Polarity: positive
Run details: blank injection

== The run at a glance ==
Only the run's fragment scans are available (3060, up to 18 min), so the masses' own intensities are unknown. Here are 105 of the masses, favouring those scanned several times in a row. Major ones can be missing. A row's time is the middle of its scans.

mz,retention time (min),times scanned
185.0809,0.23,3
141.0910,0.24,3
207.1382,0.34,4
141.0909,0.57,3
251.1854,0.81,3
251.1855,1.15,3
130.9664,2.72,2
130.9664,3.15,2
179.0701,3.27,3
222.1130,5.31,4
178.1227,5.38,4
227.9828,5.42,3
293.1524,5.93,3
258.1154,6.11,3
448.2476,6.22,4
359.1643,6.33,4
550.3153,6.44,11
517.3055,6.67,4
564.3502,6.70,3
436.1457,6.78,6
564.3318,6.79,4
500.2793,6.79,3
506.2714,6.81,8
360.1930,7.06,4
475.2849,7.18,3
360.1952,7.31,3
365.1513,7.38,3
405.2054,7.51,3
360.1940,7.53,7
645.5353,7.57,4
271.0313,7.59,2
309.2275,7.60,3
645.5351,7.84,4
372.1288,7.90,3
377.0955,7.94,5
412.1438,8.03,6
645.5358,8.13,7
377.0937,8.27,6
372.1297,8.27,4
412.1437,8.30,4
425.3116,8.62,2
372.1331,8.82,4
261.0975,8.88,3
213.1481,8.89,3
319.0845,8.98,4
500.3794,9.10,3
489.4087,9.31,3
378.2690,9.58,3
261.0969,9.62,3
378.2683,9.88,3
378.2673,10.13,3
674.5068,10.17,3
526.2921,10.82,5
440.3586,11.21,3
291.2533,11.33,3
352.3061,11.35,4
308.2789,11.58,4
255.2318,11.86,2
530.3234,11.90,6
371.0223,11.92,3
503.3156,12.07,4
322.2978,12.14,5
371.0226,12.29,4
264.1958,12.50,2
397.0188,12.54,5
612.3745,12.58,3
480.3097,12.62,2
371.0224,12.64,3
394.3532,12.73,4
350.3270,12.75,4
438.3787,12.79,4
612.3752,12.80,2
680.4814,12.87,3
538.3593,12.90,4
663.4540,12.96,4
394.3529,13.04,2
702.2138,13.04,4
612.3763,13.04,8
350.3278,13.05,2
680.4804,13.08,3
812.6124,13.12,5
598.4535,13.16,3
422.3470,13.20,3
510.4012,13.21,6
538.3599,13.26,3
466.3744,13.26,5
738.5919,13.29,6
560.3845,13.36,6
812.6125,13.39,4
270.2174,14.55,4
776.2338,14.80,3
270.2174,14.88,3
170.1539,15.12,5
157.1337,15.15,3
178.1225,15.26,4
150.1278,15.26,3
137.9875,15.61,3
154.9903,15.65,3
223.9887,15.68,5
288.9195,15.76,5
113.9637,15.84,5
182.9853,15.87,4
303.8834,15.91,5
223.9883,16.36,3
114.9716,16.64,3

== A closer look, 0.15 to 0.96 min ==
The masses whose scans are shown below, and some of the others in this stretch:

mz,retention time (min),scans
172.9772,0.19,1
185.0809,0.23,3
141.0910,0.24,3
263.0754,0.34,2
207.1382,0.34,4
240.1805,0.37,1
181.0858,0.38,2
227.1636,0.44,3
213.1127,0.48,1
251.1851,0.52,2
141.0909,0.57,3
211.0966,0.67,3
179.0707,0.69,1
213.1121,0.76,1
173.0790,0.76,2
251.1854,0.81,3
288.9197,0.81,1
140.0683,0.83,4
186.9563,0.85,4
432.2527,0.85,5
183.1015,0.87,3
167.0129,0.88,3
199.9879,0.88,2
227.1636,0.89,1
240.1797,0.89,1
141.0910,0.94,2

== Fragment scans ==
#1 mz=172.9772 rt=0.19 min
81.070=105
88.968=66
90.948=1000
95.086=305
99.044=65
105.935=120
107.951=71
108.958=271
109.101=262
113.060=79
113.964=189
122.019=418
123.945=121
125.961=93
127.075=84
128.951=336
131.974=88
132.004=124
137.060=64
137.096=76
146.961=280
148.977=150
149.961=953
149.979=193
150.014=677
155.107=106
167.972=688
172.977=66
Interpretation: Reads as inorganic or metal-containing ion.

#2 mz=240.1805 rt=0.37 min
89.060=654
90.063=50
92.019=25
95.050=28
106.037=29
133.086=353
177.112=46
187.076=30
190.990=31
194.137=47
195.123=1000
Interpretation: Likely 3,6,9,12-Tetraoxatetradecan-1-ol, CCOCCOCCOCCOCCO (C10H22O5, [M+NH4]+). Class: Organooxygen compounds.
Fragment ions: 89.060 C4H9O2+; 177.112 C8H17O4+; 195.123 C8H19O5+ (loss of C2H7N)
Possible structures for C10H22O5 [M+NH4]+ (probability): 3,6,9,12-Tetraoxatetradecan-1-ol, CCOCCOCCOCCOCCO, p=0.72; other, p=0.28

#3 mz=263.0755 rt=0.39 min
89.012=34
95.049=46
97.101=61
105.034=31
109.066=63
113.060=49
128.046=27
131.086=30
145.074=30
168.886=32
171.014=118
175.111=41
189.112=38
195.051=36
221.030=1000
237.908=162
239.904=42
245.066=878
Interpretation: Precursor loses H2O to 245.066, C3H6 to 221.030. Candidate ion formulas, none certain: C10H15O8+ 0.89. If right, neutral C10H14O8, [M+H]+. If C10H15O8+: fragments: 245.066 C10H13O7+, 221.030 C7H9O8+, 113.060 C6H9O2+, 109.066 C7H9O+, 97.101 C7H13+, 95.049 C6H7O+.

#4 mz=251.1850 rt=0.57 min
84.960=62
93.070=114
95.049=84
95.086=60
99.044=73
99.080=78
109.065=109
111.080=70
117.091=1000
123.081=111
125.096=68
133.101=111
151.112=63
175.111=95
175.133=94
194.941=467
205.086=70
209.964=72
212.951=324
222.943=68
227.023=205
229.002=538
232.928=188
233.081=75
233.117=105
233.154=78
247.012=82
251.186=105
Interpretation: Ion C12H27O5+, likely [M+H]+ of C12H26O5; structure open.

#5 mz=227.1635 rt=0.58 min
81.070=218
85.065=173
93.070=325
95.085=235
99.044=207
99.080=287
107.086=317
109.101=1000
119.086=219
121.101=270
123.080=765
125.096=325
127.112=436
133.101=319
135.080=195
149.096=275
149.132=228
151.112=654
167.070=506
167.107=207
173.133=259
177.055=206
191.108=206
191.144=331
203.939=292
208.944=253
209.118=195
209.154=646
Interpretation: Ion C13H23O3+, likely [M+H]+ of C13H22O3; structure open.
Fragment ions: 81.070 C6H9+; 85.065 C5H9O+; 93.070 C7H9+; 95.085 C7H11+; 99.044 C5H7O2+; 99.080 C6H11O+; 107.086 C8H11+; 109.101 C8H13+; 119.086 C9H11+; 121.101 C9H13+; 123.080 C8H11O+; 125.096 C8H13O+; 127.112 C8H15O+; 133.101 C10H13+; 149.096 C10H13O+; 149.132 C11H17+ (loss of C2H6O3); 151.112 C10H15O+ (loss of C3H8O2); 167.107 C10H15O2+ (loss of C3H8O); 173.133 C13H17+ (loss of 3 H2O); 191.144 C13H19O+ (loss of 2 H2O); 209.154 C13H21O2+ (loss of H2O)

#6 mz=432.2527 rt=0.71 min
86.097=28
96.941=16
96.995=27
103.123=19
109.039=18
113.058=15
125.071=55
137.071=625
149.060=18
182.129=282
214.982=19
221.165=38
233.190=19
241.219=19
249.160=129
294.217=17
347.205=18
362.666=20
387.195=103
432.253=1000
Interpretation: Precursor loses C2H7N to 387.195. Candidate ion formulas, none certain: C20H38N3O5S+ 0.14.

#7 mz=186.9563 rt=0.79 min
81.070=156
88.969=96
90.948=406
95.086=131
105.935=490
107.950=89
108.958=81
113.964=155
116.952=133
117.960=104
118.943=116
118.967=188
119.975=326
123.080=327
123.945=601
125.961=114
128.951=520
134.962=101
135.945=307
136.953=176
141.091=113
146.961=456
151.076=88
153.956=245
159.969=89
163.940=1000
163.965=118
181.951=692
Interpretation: Reads as inorganic or metal-containing ion.

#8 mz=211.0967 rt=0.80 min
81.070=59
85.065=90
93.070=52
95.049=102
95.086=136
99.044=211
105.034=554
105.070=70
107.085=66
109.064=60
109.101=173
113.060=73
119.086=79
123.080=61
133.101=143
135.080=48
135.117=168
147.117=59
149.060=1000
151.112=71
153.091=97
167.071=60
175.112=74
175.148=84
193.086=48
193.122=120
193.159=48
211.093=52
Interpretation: Tentatively 2-(2-Hydroxyethoxy)ethyl benzoate, O=C(OCCOCCO)c1ccccc1 or a related isomer (C11H14O4, [M+H]+). Class: Benzene and substituted derivatives.
Fragment ions: 81.070 C6H9+; 85.065 C5H9O+; 93.070 C7H9+; 95.049 C6H7O+; 95.086 C7H11+; 99.044 C5H7O2+; 105.034 C7H5O+; 105.070 C8H9+; 107.085 C8H11+; 109.064 C7H9O+; 109.101 C8H13+; 113.060 C6H9O2+ (loss of C5H6O2); 119.086 C9H11+ (loss of C2H4O4); 123.080 C8H11O+ (loss of C3H4O3); 133.101 C10H13+ (loss of CH2O4); 135.080 C9H11O+ (loss of C2H4O3); 149.060 C9H9O2+ (loss of C2H6O2); 153.091 C9H13O2+ (loss of C2H2O2); 167.071 C9H11O3+ (loss of C2H4O); 193.086 C11H13O3+ (loss of H2O)
Possible structures for C11H14O4 [M+H]+ (probability): 2-(2-Hydroxyethoxy)ethyl benzoate, O=C(OCCOCCO)c1ccccc1, p=0.46; other, p=0.54

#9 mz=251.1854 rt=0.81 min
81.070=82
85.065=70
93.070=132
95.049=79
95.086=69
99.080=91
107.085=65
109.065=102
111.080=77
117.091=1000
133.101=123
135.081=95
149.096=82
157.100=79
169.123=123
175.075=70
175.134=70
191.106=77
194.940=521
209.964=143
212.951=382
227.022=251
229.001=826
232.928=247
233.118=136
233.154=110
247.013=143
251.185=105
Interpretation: Ion C12H27O5+, likely [M+H]+ of C12H26O5; structure open.

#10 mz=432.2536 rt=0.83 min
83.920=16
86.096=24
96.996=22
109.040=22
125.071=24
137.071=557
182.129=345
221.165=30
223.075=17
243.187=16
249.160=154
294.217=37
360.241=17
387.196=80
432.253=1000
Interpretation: Precursor loses C2H7N to 387.196. Candidate ion formulas, none certain: C20H38N3O5S+ 0.17.

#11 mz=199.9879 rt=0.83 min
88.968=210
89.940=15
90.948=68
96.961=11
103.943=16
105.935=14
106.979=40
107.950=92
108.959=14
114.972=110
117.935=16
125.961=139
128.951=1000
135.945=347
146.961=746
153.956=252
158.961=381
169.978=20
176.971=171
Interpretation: Reads as inorganic or metal-containing ion.

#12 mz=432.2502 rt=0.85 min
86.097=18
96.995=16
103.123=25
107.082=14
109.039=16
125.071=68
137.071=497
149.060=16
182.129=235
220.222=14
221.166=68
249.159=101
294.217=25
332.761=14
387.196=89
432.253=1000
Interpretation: Precursor loses C2H7N to 387.196. Small ions: 103.123 C5H15N2+.

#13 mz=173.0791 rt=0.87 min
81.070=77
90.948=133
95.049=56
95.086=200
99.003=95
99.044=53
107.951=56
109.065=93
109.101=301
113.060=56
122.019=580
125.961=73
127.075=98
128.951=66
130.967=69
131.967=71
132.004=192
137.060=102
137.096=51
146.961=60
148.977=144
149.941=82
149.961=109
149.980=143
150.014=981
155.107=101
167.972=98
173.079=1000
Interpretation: Ion formula probably C6H14NaO4+. The call may need more than this one scan. Some main peaks are unassigned, so the spectrum may be mixed.

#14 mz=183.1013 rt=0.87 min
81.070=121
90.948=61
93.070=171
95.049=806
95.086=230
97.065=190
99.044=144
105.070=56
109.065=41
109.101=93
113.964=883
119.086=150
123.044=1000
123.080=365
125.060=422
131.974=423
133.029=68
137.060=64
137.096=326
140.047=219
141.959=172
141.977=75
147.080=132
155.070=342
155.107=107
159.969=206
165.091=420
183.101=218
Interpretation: Ion C10H15O3+, likely [M+H]+ of C10H14O3; structure open.
Fragment ions: 81.070 C6H9+; 93.070 C7H9+ (loss of C3H6O3); 95.049 C6H7O+ (loss of C4H8O2); 95.086 C7H11+ (loss of C3H4O3); 97.065 C6H9O+ (loss of C4H6O2); 99.044 C5H7O2+ (loss of C5H8O); 105.070 C8H9+ (loss of C2H6O3); 109.065 C7H9O+ (loss of C3H6O2); 109.101 C8H13+ (loss of C2H2O3); 119.086 C9H11+ (loss of CH2O2 + H2O); 123.044 C7H7O2+ (loss of C3H8O); 123.080 C8H11O+ (loss of C2H4O2); 125.060 C7H9O2+ (loss of C3H6O); 137.060 C8H9O2+ (loss of C2H6O); 137.096 C9H13O+ (loss of CH2O2); 147.080 C10H11O+ (loss of 2 H2O); 155.070 C8H11O3+ (loss of C2H4); 155.107 C9H15O2+ (loss of CO); 165.091 C10H13O2+ (loss of H2O); 183.101 precursor
Possible structures for C10H14O3 [M+H]+ (probability): Ramulosin, CC1CC2CCCC(O)=C2C(=O)O1, p=0.06; Xylariolide F, Cc1oc(=O)ccc1CCC(C)O, p=0.05; other, p=0.89

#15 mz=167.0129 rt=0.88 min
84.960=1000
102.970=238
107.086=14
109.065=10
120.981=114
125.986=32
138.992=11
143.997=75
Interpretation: Reads as inorganic or metal-containing ion.

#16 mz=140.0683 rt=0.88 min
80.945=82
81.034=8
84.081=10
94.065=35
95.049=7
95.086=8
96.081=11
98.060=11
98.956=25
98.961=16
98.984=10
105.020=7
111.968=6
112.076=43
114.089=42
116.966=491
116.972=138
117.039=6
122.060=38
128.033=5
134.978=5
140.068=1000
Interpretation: Reads as inorganic or metal-containing ion.

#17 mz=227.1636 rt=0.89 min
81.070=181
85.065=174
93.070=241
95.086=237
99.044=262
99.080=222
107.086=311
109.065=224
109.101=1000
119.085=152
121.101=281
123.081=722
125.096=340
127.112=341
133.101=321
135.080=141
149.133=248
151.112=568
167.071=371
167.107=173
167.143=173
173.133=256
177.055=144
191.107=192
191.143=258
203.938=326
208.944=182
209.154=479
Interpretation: Ion C13H23O3+, likely [M+H]+ of C13H22O3; structure open.
Fragment ions: 81.070 C6H9+; 85.065 C5H9O+; 93.070 C7H9+; 95.086 C7H11+; 99.044 C5H7O2+; 99.080 C6H11O+; 107.086 C8H11+; 109.065 C7H9O+; 109.101 C8H13+; 119.085 C9H11+; 121.101 C9H13+; 123.081 C8H11O+; 125.096 C8H13O+; 127.112 C8H15O+; 133.101 C10H13+; 149.133 C11H17+ (loss of C2H6O3); 151.112 C10H15O+ (loss of C3H8O2); 167.107 C10H15O2+ (loss of C3H8O); 167.143 C11H19O+ (loss of C2H4O2); 173.133 C13H17+ (loss of 3 H2O); 191.143 C13H19O+ (loss of 2 H2O); 209.154 C13H21O2+ (loss of H2O)

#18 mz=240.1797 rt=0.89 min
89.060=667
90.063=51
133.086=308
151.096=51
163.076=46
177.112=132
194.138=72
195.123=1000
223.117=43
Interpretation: Likely 3,6,9,12-Tetraoxatetradecan-1-ol, CCOCCOCCOCCOCCO (C10H22O5, [M+NH4]+).
Fragment ions: 89.060 C4H9O2+; 151.096 C6H15O4+ (*OCCOCCOCCO); 177.112 C8H17O4+; 194.138 C8H20NO4+ (loss of C2H6O); 195.123 C8H19O5+ (loss of C2H7N)
Possible structures for C10H22O5 [M+NH4]+ (probability): 3,6,9,12-Tetraoxatetradecan-1-ol, CCOCCOCCOCCOCCO, p=0.72; other, p=0.28

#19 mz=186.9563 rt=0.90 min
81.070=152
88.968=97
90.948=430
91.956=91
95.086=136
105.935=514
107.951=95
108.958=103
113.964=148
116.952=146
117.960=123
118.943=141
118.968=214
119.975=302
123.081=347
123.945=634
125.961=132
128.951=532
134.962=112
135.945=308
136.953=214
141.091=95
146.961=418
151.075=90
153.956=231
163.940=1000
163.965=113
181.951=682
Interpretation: Reads as inorganic or metal-containing ion.

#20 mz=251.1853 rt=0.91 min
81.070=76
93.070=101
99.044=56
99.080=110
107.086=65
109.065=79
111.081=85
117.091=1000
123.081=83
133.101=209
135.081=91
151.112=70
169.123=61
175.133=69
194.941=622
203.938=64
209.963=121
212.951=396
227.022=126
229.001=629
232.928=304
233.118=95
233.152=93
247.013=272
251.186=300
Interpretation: Ion C12H27O5+, likely [M+H]+ of C12H26O5; structure open.

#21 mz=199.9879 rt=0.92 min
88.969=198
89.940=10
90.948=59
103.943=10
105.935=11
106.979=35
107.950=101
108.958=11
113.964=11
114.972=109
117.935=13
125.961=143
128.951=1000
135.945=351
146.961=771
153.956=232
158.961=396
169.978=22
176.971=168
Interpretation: Reads as inorganic or metal-containing ion.

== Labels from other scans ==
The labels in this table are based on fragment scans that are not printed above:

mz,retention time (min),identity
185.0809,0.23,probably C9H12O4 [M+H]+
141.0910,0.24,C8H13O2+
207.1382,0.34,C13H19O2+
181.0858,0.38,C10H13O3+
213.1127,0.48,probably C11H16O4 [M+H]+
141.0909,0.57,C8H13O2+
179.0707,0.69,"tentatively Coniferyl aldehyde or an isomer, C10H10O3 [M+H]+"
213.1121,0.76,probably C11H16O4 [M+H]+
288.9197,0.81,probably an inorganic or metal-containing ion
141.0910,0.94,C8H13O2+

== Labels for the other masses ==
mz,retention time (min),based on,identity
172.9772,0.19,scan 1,probably an inorganic or metal-containing ion
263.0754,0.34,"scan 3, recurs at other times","unassigned (perhaps background, or a peak's tail)"
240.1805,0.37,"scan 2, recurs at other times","likely 3,6,9,12-Tetraoxatetradecan-1-ol, C10H22O5 [M+NH4]+, usually a lab contaminant (perhaps background, or a peak's tail)"
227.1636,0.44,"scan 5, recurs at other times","probably C13H22O3 [M+H]+ (perhaps background, or a peak's tail)"
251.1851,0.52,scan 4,probably C12H26O5 [M+H]+
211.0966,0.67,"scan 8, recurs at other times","tentatively 2-(2-Hydroxyethoxy)ethyl benzoate or an isomer, C11H14O4 [M+H]+, usually a lab contaminant (perhaps background, or a peak's tail)"
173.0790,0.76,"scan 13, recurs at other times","tentatively C6H14NaO4+ (the spectrum may be mixed) (perhaps background, or a peak's tail)"
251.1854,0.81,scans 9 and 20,probably C12H26O5 [M+H]+
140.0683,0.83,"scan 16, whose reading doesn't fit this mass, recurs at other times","unassigned (perhaps background, or a peak's tail)"
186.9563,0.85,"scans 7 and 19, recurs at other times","probably an inorganic or metal-containing ion (perhaps background, or a peak's tail)"
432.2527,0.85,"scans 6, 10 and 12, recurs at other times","unassigned (perhaps background, or a peak's tail)"
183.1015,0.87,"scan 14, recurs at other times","probably C10H14O3 [M+H]+ (perhaps background, or a peak's tail)"
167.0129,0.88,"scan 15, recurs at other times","probably an inorganic or metal-containing ion (perhaps background, or a peak's tail)"
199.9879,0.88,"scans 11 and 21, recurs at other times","probably an inorganic or metal-containing ion (perhaps background, or a peak's tail)"
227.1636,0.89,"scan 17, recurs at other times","probably C13H22O3 [M+H]+ (perhaps background, or a peak's tail)"
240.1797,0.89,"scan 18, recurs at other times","likely 3,6,9,12-Tetraoxatetradecan-1-ol, C10H22O5 [M+NH4]+, usually a lab contaminant (perhaps background, or a peak's tail)"